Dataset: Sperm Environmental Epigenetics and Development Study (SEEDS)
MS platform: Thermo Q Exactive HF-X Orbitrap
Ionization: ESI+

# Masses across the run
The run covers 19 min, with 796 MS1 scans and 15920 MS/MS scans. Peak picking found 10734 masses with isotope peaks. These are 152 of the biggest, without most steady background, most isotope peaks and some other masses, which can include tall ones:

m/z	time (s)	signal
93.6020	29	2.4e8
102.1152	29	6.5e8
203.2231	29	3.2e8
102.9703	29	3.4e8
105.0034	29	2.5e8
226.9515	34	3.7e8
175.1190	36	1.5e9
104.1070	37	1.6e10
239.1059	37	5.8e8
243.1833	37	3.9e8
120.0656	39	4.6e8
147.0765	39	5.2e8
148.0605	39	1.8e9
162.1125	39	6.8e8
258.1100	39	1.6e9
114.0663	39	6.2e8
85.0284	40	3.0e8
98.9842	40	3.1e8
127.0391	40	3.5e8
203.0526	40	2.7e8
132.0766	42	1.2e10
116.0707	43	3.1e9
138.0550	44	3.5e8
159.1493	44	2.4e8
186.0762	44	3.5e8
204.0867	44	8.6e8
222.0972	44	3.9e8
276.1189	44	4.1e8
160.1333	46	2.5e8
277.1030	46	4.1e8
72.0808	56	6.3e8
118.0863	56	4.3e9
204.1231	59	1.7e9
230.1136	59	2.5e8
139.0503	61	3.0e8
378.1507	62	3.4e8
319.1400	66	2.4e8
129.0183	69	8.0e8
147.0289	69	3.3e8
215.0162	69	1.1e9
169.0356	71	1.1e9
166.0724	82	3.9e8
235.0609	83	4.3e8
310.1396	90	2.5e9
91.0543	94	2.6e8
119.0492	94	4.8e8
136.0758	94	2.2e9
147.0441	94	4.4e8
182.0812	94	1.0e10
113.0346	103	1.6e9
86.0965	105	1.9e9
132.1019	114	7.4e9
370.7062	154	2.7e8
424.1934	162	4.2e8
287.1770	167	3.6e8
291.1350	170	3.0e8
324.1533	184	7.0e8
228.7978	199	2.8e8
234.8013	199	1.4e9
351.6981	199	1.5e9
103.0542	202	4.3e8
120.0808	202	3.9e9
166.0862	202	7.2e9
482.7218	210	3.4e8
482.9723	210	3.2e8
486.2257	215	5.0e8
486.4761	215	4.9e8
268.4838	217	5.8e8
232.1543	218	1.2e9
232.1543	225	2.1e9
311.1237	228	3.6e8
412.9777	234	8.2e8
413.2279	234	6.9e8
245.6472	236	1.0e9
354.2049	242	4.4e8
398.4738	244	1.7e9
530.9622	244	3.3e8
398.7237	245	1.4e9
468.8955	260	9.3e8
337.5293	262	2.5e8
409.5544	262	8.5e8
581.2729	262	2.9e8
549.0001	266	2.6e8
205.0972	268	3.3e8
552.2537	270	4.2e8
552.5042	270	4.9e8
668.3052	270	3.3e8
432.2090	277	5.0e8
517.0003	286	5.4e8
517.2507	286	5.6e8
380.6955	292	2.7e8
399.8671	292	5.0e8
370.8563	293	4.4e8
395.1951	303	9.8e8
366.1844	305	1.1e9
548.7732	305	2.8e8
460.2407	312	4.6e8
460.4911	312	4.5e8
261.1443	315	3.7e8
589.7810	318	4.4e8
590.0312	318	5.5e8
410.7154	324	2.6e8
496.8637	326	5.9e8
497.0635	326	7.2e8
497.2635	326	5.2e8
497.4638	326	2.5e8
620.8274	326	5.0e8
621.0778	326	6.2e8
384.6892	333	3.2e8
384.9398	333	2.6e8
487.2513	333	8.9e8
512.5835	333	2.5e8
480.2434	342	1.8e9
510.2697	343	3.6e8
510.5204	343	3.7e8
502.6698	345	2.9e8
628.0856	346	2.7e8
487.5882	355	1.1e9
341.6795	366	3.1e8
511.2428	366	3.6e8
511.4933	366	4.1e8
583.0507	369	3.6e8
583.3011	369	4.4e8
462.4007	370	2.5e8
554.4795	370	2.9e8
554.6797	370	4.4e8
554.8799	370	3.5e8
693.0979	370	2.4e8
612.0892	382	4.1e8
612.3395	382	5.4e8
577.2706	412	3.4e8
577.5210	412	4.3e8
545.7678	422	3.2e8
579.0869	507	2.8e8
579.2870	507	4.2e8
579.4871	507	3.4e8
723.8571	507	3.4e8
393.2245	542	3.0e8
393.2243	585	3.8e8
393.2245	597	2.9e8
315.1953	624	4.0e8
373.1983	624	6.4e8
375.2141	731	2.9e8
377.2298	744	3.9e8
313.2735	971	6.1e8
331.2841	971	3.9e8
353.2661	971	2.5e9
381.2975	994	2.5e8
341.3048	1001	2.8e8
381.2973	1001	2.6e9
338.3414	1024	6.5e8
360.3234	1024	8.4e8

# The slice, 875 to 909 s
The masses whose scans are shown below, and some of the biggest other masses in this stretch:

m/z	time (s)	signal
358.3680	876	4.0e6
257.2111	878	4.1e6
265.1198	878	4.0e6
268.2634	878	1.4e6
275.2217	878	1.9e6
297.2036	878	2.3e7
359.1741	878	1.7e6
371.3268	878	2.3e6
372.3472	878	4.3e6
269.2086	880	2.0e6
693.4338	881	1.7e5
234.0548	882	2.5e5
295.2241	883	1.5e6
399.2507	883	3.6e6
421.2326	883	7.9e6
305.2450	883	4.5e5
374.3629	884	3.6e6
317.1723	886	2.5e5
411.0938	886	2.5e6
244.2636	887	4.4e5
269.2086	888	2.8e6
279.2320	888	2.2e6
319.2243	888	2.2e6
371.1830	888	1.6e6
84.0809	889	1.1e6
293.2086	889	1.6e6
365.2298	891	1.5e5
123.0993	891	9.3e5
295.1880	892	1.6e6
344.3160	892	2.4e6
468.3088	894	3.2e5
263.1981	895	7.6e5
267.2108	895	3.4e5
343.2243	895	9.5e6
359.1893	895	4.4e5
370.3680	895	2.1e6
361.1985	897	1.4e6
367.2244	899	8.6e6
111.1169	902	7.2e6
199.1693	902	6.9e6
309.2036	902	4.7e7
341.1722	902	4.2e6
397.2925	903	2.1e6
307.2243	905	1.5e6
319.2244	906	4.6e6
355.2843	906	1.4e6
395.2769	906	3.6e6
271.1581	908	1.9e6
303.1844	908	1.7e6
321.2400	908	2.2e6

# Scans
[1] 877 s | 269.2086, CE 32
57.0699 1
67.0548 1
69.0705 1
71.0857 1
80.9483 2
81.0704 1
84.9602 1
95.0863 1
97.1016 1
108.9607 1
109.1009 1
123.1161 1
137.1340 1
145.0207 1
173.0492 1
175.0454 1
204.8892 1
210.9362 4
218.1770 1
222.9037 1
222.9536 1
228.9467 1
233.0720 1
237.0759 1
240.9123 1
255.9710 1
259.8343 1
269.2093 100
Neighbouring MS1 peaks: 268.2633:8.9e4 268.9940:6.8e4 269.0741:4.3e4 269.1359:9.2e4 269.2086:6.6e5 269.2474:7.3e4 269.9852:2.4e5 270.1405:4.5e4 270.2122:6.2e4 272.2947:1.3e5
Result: Low-mass fragments fit 71.0857 C5H11+, 69.0705 C5H9+, 67.0548 C5H7+, 57.0699 C4H9+.

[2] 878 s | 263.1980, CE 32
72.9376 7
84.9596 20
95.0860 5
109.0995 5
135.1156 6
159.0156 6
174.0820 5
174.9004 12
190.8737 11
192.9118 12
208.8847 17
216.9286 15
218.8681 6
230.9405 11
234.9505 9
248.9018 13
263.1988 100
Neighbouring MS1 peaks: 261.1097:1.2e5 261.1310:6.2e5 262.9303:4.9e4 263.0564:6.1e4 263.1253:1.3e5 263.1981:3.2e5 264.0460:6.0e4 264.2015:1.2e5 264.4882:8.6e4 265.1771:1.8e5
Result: Likely inorganic or metal-containing ion. Estimated probability 0.80.

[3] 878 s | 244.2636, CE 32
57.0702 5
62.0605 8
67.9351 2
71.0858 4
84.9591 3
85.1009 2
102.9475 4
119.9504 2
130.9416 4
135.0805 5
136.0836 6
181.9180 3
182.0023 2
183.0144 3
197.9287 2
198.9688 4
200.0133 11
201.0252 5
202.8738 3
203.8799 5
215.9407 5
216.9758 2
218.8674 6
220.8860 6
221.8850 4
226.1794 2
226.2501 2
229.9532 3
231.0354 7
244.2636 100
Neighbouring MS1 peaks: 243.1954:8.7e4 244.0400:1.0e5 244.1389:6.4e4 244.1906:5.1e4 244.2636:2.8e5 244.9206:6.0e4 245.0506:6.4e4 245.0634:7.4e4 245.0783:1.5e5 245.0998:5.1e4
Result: Likely formula C15H33NO ([M+H]+, ion C15H34NO+). The spectrum may be mixed.

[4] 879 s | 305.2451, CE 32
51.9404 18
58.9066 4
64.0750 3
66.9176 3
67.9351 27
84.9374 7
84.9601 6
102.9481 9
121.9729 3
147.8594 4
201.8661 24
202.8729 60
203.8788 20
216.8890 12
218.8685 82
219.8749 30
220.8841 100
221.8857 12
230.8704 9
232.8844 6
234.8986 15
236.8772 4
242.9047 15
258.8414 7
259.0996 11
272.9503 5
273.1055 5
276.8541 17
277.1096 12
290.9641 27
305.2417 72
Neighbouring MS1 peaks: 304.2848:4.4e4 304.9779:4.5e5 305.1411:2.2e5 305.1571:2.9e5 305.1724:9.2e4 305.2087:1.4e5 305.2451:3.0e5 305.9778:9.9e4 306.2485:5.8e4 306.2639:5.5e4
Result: The ion is C18H34NaO2+. This ion alone may not settle the call. Some main peaks are unassigned, so the spectrum may be mixed. The spectrum may be mixed.

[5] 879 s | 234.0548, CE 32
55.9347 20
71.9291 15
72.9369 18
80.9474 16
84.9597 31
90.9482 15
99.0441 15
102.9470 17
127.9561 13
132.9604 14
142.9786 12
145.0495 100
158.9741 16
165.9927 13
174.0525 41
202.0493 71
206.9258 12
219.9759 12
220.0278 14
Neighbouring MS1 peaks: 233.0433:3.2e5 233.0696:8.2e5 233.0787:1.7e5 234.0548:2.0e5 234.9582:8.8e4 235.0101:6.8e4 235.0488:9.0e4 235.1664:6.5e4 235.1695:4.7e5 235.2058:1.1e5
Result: Precursor loses C5H8 to 165.9927. Low-mass fragments fit 99.0441 C5H7O2+.

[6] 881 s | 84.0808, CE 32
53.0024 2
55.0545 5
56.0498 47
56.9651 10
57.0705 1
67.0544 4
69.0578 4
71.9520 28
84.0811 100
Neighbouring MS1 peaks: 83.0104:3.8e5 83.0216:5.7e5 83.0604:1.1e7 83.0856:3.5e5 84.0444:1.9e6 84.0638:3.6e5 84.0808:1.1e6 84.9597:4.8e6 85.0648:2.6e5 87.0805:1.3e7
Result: The ion is C5H10N+. Estimated probability 1.00.
Chance of each structure:
  Prolinol, OCC1CCCN1 as [M+H-H2O]+ (19%)
  piperidin-3-ol, OC1CCCNC1 as [M+H-H2O]+ (10%)
  Tetrahydropyridine, C1=CNCCC1 as [M+H]+ (5%)
  none of these (66%)
Peak assignments:
  55.0545 = C4H7+
  56.0498 = C3H6N+
  67.0544 = C5H7+
  84.0811 = C5H10N+ precursor

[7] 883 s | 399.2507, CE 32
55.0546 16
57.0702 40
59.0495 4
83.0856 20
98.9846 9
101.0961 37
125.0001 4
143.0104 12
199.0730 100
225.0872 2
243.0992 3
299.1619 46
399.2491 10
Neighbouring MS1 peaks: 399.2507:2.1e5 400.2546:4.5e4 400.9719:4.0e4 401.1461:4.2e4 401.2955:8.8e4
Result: C18H39O7P, seen as [M+H]+; assigned to Tri(butoxyethyl)phosphate, CCCCOCCOP(=O)(OCCOCCCC)OCCOCCCC. Estimated probability 0.97. Class: Organic phosphoric acids and derivatives.
Chance of each structure for C18H39O7P [M+H]+:
  Tri(butoxyethyl)phosphate, CCCCOCCOP(=O)(OCCOCCCC)OCCOCCCC (97%)
  none of these (3%)
Peak assignments:
  55.0546 = C4H7+
  57.0702 = C4H9+ from *CCCC
  59.0495 = C3H7O+
  83.0856 = C6H11+
  98.9846 = H4O4P+
  101.0961 = C6H13O+ from *CCOCCCC
  125.0001 = C2H6O4P+
  143.0104 = C2H8O5P+
  199.0730 = C6H16O5P+
  299.1619 = C12H28O6P+ from *OP(=O)(OCCOCCCC)OCCOCCCC
  399.2491 = C18H40O7P+ precursor

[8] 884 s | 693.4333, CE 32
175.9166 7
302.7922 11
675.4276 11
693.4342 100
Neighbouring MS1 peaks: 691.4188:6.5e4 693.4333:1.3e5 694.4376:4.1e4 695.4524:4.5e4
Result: Ion formula probably C40H62NaO8+. This ion alone may not settle the call.

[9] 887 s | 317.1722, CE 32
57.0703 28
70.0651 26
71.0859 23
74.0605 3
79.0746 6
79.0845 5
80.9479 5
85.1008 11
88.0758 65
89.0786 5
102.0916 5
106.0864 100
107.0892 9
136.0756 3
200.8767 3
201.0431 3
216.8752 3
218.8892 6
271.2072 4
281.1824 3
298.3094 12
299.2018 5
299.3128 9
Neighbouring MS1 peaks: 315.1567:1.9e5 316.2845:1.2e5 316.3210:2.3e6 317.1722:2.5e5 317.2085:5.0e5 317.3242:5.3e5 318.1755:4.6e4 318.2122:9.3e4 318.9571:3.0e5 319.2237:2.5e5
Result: Low-mass fragments fit 106.0864 C4H12NO2+, 88.0758 C4H10NO+, 85.1008 C6H13+, 71.0859 C5H11+, 70.0651 C4H8N+, 57.0703 C4H9+. Commonly read as 70.0651 (proline immonium), though other structures fit. The spectrum may be mixed.

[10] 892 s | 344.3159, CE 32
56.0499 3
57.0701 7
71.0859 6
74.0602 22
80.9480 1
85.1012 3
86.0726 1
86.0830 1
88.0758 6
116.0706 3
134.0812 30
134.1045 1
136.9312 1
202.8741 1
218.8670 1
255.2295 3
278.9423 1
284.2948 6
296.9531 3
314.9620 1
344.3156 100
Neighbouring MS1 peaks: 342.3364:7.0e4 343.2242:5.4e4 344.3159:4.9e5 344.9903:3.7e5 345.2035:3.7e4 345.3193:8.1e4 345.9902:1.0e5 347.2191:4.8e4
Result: The ion is C20H42NO3+. Estimated probability 0.96.
Peak assignments:
  56.0499 = C3H6N+
  57.0701 = C4H9+
  71.0859 = C5H11+
  74.0602 = C3H8NO+
  85.1012 = C6H13+
  88.0758 = C4H10NO+
  116.0706 = C5H10NO2+
  134.0812 = C5H12NO3+
  284.2948 = C18H38NO+
  344.3156 = C20H42NO3+ precursor

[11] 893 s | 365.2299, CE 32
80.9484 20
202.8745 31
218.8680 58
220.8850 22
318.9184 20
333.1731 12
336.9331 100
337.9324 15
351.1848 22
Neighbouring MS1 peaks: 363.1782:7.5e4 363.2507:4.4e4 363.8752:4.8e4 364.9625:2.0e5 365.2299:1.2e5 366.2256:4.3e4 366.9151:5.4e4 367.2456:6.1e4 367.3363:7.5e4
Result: Ion formula probably C19H34NaO5+. This ion alone may not settle the call. Some main peaks are unassigned, so the spectrum may be mixed. The spectrum may be mixed.

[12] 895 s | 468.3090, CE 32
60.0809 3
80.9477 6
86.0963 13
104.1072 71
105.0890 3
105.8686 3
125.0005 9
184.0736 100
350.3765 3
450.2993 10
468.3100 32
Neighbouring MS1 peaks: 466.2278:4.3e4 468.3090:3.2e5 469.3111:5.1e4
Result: lysophosphatidylcholine; LPC 14:0; C22H46NO7P; [M+H]+.
Peak assignments:
  86.0963 = C5H12N+
  104.1072 = C5H14NO+
  125.0005 = C2H6O4P+
  184.0736 = C5H15NO4P+
  450.2993 = C22H45NO6P+
  468.3100 = C22H47NO7P+ precursor

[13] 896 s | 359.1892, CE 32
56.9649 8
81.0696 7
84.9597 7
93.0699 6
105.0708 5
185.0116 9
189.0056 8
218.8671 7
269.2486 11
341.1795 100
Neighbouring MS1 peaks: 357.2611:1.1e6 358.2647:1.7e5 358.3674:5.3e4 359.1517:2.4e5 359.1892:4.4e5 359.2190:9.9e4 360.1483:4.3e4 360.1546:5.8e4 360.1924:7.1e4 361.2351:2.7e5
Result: Precursor loses H2O to 341.1795. Low-mass fragments fit 93.0699 C7H9+, 81.0696 C6H9+.

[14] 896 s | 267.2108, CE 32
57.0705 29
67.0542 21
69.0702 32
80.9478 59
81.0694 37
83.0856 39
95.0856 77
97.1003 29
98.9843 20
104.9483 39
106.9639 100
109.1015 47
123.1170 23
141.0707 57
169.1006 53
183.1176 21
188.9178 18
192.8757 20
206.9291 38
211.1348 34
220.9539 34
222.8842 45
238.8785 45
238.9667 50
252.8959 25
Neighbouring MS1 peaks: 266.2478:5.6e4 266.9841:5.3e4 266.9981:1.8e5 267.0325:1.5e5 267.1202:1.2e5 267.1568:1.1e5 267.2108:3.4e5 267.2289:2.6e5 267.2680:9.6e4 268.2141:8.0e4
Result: The ion is C20H27+. This ion alone may not settle the call. The spectrum may be mixed.

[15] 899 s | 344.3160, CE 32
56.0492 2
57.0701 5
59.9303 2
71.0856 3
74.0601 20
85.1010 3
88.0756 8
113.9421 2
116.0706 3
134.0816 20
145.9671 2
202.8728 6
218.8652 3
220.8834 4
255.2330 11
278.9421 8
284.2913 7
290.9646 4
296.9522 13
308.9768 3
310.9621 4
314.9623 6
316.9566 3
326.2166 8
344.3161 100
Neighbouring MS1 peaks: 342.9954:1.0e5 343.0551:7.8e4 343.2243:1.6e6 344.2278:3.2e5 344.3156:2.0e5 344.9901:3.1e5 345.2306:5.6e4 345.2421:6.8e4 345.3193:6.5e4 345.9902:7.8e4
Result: The ion is C20H42NO3+. Estimated probability 0.96.
Peak assignments:
  56.0492 = C3H6N+
  57.0701 = C4H9+
  71.0856 = C5H11+
  74.0601 = C3H8NO+
  85.1010 = C6H13+
  88.0756 = C4H10NO+
  116.0706 = C5H10NO2+
  134.0816 = C5H12NO3+
  255.2330 = C16H31O2+
  344.3161 = C20H42NO3+ precursor

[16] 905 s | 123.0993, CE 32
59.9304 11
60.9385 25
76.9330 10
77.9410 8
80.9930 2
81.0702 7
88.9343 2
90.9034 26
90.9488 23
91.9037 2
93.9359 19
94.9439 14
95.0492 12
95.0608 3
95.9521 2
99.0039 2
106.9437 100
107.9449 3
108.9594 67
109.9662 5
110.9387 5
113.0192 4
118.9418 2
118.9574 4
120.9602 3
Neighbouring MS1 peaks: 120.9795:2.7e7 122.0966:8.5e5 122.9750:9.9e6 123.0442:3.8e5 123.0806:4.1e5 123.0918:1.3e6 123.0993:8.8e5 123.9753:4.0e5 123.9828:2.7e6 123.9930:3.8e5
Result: Unknown. The spectrum may be mixed.

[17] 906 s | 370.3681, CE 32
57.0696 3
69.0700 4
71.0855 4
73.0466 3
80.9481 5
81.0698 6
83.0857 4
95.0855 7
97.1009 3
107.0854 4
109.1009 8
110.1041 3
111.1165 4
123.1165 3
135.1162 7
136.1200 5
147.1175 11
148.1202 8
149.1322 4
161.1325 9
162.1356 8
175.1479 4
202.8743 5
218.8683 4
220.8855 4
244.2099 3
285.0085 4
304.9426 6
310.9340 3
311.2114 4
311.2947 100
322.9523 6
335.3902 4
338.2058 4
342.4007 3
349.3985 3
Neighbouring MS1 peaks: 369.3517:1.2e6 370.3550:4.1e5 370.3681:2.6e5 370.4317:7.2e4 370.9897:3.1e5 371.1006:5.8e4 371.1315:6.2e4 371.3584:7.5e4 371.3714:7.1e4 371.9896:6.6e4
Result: Precursor loses C3H9N to 311.2947. Formula candidates: C23H48NO2+, score 0.62. The first would be C23H47NO2 as [M+H]+. Assuming C23H48NO2+: fragments: 311.2947 C20H39O2+, 175.1479 C13H19+, 161.1325 C12H17+, 149.1322 C11H17+, 147.1175 C11H15+, 135.1162 C10H15+, 109.1009 C8H13+, 107.0854 C8H11+, 95.0855 C7H11+, 83.0857 C6H11+, 81.0698 C6H9+, 71.0855 C5H11+. The spectrum may be mixed.

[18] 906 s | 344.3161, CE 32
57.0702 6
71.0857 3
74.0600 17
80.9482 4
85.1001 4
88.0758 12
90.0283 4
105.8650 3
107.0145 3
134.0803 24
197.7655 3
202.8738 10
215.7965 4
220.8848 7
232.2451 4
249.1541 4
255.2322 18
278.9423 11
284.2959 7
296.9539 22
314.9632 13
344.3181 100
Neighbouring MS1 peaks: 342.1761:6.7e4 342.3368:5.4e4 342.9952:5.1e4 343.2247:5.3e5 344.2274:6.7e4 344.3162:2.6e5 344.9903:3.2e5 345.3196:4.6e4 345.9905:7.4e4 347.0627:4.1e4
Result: Low-mass fragments fit 88.0758 C4H10NO+, 74.0600 C3H8NO+, 71.0857 C5H11+, 57.0702 C4H9+. The spectrum may be mixed.

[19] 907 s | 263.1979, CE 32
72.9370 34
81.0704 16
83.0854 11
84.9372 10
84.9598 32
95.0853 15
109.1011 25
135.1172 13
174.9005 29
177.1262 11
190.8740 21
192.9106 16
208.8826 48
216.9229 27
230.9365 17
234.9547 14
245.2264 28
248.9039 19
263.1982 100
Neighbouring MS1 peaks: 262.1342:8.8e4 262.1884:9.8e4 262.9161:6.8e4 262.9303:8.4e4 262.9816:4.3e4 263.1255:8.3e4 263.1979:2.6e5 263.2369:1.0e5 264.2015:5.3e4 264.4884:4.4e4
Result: Likely inorganic or metal-containing ion. Estimated probability 0.80. The spectrum may be mixed.

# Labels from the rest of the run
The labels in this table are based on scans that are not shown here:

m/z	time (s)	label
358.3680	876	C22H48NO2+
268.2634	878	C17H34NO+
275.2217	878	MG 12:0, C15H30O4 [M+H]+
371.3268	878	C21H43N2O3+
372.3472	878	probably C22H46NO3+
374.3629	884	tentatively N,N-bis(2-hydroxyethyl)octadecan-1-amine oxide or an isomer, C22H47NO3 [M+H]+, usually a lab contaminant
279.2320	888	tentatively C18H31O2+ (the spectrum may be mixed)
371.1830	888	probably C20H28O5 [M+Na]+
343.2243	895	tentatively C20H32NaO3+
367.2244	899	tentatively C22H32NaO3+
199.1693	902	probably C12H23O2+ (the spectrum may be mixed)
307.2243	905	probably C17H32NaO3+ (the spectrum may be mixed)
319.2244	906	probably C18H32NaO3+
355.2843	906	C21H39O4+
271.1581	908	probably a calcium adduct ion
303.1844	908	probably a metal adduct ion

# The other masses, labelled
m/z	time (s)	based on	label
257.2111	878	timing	probably [M+H-H2O]+ of the molecule that gives 275.2217 (MG 12:0)
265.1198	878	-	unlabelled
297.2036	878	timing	probably [M+Na]+ of the molecule that gives 275.2217 (MG 12:0)
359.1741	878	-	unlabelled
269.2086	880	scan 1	unlabelled
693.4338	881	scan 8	tentatively C40H62NaO8+
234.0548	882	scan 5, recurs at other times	unlabelled (perhaps background, or a peak's tail)
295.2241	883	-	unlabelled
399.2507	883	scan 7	Tri(butoxyethyl)phosphate, C18H39O7P [M+H]+, usually a lab contaminant
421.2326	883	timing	probably [M+Na]+ of the molecule that gives 399.2507 (Tri(butoxyethyl)phosphate), usually a lab contaminant
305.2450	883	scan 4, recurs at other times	probably C18H34NaO2+ (the spectrum may be mixed) (perhaps background, or a peak's tail)
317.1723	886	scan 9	unlabelled
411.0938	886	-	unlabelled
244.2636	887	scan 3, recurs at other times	probably C15H33NO [M+H]+ (the spectrum may be mixed) (perhaps background, or a peak's tail)
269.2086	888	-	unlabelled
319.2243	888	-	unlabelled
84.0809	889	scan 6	C5H10N+
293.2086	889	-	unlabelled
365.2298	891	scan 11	tentatively C19H34NaO5+ (the spectrum may be mixed)
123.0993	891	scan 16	unlabelled
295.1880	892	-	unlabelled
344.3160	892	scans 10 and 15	C20H42NO3+
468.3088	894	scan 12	LPC 14:0, C22H46NO7P [M+H]+
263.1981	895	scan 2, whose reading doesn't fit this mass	unlabelled
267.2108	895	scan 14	probably C20H27+ (the spectrum may be mixed)
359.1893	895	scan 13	unlabelled
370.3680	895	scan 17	unlabelled
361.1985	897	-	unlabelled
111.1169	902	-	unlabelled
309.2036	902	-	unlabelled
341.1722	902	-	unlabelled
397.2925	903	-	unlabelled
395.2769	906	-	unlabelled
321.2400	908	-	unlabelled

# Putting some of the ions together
- At 878 s, 3 masses probably come from one molecule, MG 12:0 (C15H30O4): 275.2217 [M+H]+, 297.2036 [M+Na]+ and 257.2111 [M+H-H2O]+.
- At 883 s, 2 masses probably come from one molecule, Tri(butoxyethyl)phosphate (C18H39O7P), usually a lab contaminant: 399.2507 [M+H]+ and 421.2326 [M+Na]+.